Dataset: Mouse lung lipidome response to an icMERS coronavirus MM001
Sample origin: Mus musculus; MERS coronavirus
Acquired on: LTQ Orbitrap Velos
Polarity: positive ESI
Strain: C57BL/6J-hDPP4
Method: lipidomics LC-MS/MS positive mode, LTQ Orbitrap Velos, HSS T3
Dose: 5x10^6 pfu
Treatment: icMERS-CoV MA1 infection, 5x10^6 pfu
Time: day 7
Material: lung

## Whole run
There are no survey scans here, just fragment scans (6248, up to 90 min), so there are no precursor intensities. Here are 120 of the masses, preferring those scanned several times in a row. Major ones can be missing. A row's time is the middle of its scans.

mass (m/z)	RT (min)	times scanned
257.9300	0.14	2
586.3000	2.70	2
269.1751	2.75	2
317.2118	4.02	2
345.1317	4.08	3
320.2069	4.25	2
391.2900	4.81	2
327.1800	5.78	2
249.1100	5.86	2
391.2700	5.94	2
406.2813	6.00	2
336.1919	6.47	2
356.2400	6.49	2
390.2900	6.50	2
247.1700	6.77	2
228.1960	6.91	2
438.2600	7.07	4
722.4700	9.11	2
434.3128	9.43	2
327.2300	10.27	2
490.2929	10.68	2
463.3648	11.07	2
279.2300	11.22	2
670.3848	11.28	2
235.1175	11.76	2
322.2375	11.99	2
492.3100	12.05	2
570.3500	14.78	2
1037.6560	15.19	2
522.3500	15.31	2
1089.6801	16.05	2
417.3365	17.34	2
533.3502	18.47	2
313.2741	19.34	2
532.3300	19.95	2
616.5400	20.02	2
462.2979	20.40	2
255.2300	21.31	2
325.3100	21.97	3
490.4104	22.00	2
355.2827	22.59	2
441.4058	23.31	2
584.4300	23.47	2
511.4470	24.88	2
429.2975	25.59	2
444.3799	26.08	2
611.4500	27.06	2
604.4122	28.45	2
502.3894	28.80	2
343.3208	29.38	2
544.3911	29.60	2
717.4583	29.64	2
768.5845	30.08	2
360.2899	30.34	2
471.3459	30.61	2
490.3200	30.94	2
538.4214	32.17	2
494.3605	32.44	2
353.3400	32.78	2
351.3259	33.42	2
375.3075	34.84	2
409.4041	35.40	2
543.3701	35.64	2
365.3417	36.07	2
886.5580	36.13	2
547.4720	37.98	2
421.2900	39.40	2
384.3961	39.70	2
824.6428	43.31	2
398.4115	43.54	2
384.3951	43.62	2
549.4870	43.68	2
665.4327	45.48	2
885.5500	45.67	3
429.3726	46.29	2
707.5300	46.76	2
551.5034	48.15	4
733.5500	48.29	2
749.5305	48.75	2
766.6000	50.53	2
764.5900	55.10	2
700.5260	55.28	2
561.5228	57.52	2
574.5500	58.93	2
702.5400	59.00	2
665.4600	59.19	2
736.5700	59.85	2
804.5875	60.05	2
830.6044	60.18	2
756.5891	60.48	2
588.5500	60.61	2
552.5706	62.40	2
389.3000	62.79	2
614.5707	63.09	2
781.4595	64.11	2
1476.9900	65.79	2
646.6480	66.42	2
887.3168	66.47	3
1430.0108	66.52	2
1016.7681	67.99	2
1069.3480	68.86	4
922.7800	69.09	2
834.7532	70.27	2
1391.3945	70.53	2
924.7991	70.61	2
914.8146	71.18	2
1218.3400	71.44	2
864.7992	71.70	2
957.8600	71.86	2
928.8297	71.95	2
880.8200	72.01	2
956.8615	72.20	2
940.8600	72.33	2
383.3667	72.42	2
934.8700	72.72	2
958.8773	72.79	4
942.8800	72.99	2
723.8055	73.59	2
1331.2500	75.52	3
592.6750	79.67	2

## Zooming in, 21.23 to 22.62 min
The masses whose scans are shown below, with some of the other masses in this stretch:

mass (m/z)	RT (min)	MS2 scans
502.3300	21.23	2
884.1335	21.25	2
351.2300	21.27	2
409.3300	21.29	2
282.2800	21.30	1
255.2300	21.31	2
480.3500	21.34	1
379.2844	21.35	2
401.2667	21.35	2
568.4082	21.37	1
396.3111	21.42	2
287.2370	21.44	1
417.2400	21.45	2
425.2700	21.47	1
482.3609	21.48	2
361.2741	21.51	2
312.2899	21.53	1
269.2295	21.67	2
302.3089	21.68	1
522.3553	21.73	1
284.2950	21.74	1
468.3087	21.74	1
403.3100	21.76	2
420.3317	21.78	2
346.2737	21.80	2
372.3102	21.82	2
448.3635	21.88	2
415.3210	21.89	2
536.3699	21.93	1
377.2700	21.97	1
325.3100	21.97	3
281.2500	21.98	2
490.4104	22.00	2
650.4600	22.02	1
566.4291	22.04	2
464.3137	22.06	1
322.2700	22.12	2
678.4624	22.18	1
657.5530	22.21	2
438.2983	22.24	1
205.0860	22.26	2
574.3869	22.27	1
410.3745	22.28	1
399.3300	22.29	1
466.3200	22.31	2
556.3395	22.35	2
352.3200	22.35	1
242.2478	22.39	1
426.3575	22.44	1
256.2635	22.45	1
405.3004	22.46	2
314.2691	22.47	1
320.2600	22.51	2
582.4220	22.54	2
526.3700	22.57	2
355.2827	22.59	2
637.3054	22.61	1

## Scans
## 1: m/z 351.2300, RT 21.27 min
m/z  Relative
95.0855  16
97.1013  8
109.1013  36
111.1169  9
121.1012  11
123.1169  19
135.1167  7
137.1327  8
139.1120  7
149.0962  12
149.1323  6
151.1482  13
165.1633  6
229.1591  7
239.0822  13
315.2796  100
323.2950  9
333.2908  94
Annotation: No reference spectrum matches. Formula: undetermined. Small ions: 151.1482 C11H19+, 149.1323 C11H17+, 137.1327 C10H17+, 135.1167 C10H15+, 123.1169 C9H15+, 121.1012 C9H13+, 111.1169 C8H15+, 109.1013 C8H13+, 97.1013 C7H13+, 95.0855 C7H11+.

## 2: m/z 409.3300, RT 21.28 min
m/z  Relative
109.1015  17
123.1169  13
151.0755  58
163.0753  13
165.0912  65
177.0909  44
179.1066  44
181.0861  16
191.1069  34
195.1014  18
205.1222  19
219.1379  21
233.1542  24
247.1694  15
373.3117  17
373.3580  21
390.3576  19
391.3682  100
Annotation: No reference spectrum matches. Formula: undetermined. Precursor loses 2 H2O to 373.3117. Small ions: 123.1169 C9H15+, 109.1015 C8H13+.

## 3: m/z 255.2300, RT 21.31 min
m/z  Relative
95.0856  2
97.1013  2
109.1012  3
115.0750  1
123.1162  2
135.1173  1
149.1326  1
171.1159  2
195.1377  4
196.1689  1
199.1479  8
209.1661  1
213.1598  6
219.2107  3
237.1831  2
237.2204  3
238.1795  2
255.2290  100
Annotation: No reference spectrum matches. Formula: undetermined. Precursor loses H2O to 237.2204, 2 H2O to 219.2107. Small ions: 109.1012 C8H13+, 97.1013 C7H13+, 95.0856 C7H11+.

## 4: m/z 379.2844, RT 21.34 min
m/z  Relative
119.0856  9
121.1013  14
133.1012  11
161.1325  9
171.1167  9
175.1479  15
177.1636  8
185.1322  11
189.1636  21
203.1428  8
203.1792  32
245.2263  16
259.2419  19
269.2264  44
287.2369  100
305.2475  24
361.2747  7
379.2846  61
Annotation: Ion C23H39O4+, likely [M+H]+ of C23H38O4; structure open. Class: Glycerolipids.
Annotated peaks:
379.2846 C23H39O4+ (precursor)
361.2747 C23H37O3+
305.2475 C20H33O2+
287.2369 C20H31O+
269.2264 C20H29+
259.2419 C19H31+
245.2263 C18H29+
203.1792 C15H23+
203.1428 C14H19O+
189.1636 C14H21+
185.1322 C14H17+
177.1636 C13H21+
175.1479 C13H19+
171.1167 C13H15+
161.1325 C12H17+
133.1012 C10H13+
121.1013 C9H13+
119.0856 C9H11+

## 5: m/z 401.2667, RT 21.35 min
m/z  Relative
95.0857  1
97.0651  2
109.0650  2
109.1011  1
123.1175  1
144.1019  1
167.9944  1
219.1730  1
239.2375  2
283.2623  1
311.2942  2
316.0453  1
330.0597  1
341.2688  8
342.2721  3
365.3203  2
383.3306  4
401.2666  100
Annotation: Elutes with scan 4, and the two masses fit one molecule, C23H38O4, as [M+H]+ there and [M+Na]+ here. Tentatively the lipid MG 20:4 (C23H38O4, [M+Na]+). Another ion of the same compound would help confirm this.
Annotated peaks:
401.2666 C23H38NaO4+ (precursor)
283.2623 C18H35O2+
239.2375 C16H31O+
123.1175 C9H15+
109.1011 C8H13+
109.0650 C7H9O+
97.0651 C6H9O+
95.0857 C7H11+

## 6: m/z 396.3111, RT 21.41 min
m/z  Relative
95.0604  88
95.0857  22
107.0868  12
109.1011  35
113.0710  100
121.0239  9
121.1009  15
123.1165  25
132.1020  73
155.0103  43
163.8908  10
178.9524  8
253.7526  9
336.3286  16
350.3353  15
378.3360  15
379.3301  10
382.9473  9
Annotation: Elutes with scan 5, and together they fit one molecule, C23H38O4, as [M+Na]+ there and [M+NH4]+ here. The ion is then C23H42NO4+.

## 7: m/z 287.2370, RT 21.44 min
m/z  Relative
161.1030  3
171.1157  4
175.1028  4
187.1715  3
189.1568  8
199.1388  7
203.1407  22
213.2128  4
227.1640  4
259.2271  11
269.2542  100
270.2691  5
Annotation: Composition C20H31O+; not identified further. A better scan would help confirm this. Much of the strong signal is not assigned to this ion.

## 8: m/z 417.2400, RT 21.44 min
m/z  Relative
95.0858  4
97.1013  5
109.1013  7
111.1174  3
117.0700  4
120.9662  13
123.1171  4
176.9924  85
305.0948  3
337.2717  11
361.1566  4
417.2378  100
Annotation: Ion C19H39NaO6P+, likely [M+Na]+ of C19H39O6P; structure open.
Ranked candidates for C19H39O6P [M+Na]+:
(2-pentadecyl-1,3-dioxolan-4-yl)methyl dihydrogen phosphate, CCCCCCCCCCCCCCCC1OCC(COP(=O)(O)O)O1, p=0.45
something else, p=0.55
Annotated peaks:
417.2378 C19H39NaO6P+ (precursor)
337.2717 C19H38NaO3+
176.9924 C3H7NaO5P+
123.1171 C9H15+
117.0700 C9H9+
109.1013 C8H13+
97.1013 C7H13+
95.0858 C7H11+

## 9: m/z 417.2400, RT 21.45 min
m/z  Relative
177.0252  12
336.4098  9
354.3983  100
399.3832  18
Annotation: Composition C19H39NaO6P+; not identified further. A better scan would help confirm this. Much of the strong signal is not assigned to this ion.

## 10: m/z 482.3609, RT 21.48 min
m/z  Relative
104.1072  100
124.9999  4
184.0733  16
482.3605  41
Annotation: Probably LPC O-16:0, C24H52NO6P, as [M+H]+.
Annotated peaks:
482.3605 C24H53NO6P+ (precursor)
184.0733 C5H15NO4P+
104.1072 C5H14NO+

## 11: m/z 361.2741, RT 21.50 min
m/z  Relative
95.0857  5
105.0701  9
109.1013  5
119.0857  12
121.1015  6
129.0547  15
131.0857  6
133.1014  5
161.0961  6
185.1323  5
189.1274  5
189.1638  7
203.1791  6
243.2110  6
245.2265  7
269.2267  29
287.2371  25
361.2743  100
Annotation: Composition C23H37O3+; not identified further.
Annotated peaks:
361.2743 C23H37O3+ (precursor)
287.2371 C20H31O+
269.2267 C20H29+
245.2265 C18H29+
243.2110 C18H27+
203.1791 C15H23+
189.1638 C14H21+
189.1274 C13H17O+
185.1323 C14H17+
161.0961 C11H13O+
133.1014 C10H13+
131.0857 C10H11+
129.0547 C6H9O3+
121.1015 C9H13+
119.0857 C9H11+
109.1013 C8H13+
105.0701 C8H9+
95.0857 C7H11+

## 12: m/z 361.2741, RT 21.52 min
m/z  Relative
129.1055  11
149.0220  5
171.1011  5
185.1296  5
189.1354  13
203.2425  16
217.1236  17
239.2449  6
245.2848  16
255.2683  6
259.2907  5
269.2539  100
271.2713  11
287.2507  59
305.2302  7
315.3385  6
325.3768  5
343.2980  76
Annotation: Composition C23H37O3+; not identified further. A better scan would help confirm this. Much of the strong signal is not assigned to this ion.

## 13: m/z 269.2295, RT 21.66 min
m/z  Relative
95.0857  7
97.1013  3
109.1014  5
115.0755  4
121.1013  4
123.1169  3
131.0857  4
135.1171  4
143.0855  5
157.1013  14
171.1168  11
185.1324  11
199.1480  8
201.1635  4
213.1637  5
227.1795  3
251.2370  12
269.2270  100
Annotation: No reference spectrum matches. Formula: undetermined. Small ions: 123.1169 C9H15+, 109.1014 C8H13+, 97.1013 C7H13+, 95.0857 C7H11+.

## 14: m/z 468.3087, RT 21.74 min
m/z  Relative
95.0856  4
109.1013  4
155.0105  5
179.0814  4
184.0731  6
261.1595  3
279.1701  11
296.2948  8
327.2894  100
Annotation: Composition C22H47NO7P+; not identified further. Class: Glycerophospholipids.
Annotated peaks:
327.2894 C20H39O3+
296.2948 C19H38NO+
279.1701 C13H28O4P+
184.0731 C5H15NO4P+
155.0105 C3H8O5P+
95.0856 C7H11+

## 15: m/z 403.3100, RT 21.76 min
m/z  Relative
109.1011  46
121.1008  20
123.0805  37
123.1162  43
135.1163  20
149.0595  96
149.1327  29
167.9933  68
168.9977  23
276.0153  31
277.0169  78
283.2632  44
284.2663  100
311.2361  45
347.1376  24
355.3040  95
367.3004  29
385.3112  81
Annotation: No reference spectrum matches. Formula: undetermined. Small ions: 149.1327 C11H17+, 121.1008 C9H13+, 109.1011 C8H13+.

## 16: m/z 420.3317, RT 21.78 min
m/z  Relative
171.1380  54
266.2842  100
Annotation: Ion formula probably C22H46NO6+.
Annotated peaks:
266.2842 C18H36N+
171.1380 C10H19O2+

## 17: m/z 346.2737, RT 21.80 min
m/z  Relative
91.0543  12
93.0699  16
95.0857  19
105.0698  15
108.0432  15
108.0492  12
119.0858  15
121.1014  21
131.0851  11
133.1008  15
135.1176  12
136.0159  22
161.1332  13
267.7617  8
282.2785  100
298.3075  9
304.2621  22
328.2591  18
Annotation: Ion C22H36NO2+, likely [M+H]+ of C22H35NO2; structure open.
Annotated peaks:
304.2621 C20H34NO+
161.1332 C12H17+
135.1176 C10H15+
133.1008 C10H13+
131.0851 C10H11+
121.1014 C9H13+
119.0858 C9H11+
105.0698 C8H9+
95.0857 C7H11+
93.0699 C7H9+
91.0543 C7H7+

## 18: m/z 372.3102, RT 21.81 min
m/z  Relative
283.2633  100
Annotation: Ion formula probably C21H42NO4+. A better scan would help confirm this.
Annotated peaks:
283.2633 C18H35O2+

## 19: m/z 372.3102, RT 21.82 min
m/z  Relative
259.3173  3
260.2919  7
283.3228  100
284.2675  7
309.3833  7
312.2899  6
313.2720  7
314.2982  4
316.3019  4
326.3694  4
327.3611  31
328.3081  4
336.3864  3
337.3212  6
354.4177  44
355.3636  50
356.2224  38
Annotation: Ion formula probably C21H42NO4+. Much of the strong signal is not assigned to this ion.

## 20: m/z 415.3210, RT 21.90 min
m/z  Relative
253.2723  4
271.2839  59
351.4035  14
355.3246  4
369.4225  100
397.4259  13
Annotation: Composition C27H43O3+; not identified further. A better scan would help confirm this. Much of the strong signal is not assigned to this ion.

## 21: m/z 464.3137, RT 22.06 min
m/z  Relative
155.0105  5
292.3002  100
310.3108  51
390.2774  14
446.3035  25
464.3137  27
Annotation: [M+H]+ of LPE O-18:2, C23H46NO6P.
Annotated peaks:
464.3137 C23H47NO6P+ (precursor)
446.3035 C23H45NO5P+
390.2774 C20H41NO4P+
310.3108 C20H40NO+
292.3002 C20H38N+
155.0105 C3H8O5P+

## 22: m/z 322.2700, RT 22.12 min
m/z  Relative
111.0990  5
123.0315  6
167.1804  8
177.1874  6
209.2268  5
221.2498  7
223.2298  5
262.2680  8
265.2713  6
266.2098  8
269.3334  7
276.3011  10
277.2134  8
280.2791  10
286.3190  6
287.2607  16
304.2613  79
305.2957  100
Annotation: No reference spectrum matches. Formula: undetermined. Precursor loses H2O to 304.2613.

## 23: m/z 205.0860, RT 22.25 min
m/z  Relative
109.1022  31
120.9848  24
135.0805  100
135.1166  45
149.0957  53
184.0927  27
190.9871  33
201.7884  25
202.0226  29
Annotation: Ion formula probably C12H13O3+.

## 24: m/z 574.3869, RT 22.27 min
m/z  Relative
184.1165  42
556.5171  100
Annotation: Composition C30H57NO7P+; not identified further. A better scan would help confirm this. Much of the strong signal is not assigned to this ion.

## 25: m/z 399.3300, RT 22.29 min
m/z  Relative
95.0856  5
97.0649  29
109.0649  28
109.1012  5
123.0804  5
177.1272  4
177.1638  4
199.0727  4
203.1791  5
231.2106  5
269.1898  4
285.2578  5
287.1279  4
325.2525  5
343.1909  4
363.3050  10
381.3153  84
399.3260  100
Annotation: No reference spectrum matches. Formula: undetermined. Small ions: 109.1012 C8H13+, 95.0856 C7H11+.

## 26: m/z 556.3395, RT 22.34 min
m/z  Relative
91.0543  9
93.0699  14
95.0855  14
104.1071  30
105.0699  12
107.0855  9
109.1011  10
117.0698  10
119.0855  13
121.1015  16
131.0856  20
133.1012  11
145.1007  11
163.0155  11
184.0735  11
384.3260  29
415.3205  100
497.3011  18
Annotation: Composition C29H51NO7P+; not identified further. Class: Glycerophospholipids.
Annotated peaks:
497.3011 C27H46O6P+
415.3205 C27H43O3+
384.3260 C26H42NO+
184.0735 C5H15NO4P+
163.0155 C5H8O4P+
145.1007 C11H13+
133.1012 C10H13+
131.0856 C10H11+
121.1015 C9H13+
119.0855 C9H11+
117.0698 C9H9+
109.1011 C8H13+
107.0855 C8H11+
105.0699 C8H9+
104.1071 C5H14NO+
95.0855 C7H11+
93.0699 C7H9+
91.0543 C7H7+

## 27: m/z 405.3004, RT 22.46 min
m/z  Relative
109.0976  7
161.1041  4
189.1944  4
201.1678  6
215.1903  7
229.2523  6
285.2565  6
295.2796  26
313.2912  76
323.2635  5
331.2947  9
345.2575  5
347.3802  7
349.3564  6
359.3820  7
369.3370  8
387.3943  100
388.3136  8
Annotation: Composition C25H41O4+; not identified further. A better scan would help confirm this.

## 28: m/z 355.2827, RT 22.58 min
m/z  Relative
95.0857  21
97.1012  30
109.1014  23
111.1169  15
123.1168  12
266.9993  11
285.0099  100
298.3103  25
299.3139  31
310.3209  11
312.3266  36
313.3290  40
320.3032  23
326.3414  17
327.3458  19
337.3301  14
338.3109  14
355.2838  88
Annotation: Ion formula probably C21H39O4+. The call may need more than this one scan.

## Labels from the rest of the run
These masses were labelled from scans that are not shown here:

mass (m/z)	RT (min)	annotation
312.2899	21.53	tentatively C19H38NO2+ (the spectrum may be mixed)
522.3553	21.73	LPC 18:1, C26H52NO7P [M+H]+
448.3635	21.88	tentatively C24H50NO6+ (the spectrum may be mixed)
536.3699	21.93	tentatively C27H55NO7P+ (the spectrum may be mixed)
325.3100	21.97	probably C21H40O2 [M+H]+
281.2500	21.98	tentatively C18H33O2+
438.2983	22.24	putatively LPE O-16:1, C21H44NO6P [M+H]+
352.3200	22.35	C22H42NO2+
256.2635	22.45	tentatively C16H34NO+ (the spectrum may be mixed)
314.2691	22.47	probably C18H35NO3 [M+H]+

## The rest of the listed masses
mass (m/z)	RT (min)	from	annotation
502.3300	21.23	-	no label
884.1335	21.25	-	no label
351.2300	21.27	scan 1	no label
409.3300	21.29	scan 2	no label
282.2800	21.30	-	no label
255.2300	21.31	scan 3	no label
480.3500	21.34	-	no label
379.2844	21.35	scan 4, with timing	probably [M+H]+ of the molecule that gives 401.2667 (tentatively MG 20:4)
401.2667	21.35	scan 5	tentatively MG 20:4, C23H38O4 [M+Na]+
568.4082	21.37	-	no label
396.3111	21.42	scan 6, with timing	probably [M+NH4]+ of the molecule that gives 401.2667 (tentatively MG 20:4)
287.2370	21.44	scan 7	probably C20H31O+ (the spectrum may be mixed)
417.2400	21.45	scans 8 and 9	probably C19H39O6P [M+Na]+
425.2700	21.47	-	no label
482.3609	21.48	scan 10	likely LPC O-16:0, C24H52NO6P [M+H]+
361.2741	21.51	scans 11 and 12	C23H37O3+
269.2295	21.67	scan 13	no label
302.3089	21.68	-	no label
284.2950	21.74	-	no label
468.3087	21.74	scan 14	C22H47NO7P+
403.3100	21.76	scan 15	no label
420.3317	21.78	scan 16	tentatively C22H46NO6+
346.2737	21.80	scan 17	probably C22H35NO2 [M+H]+
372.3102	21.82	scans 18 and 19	tentatively C21H42NO4+
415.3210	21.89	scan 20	probably C27H43O3+ (the spectrum may be mixed)
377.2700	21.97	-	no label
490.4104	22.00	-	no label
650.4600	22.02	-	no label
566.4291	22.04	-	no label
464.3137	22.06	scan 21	LPE O-18:2, C23H46NO6P [M+H]+
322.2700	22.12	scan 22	no label
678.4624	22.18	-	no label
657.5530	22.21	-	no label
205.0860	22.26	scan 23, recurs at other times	tentatively C12H13O3+ (perhaps background, or a peak's tail)
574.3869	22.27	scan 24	probably C30H57NO7P+ (the spectrum may be mixed)
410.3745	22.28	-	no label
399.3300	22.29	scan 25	no label
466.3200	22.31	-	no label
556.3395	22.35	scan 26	C29H51NO7P+
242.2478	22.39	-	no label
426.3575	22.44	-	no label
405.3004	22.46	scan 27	probably C25H41O4+
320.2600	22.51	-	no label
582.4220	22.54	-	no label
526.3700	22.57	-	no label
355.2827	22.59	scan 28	tentatively C21H39O4+
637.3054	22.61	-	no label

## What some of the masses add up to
- At 21.35 min, 3 masses probably come from one molecule, tentatively MG 20:4 (C23H38O4): 401.2667 [M+Na]+, 379.2844 [M+H]+ and 396.3111 [M+NH4]+.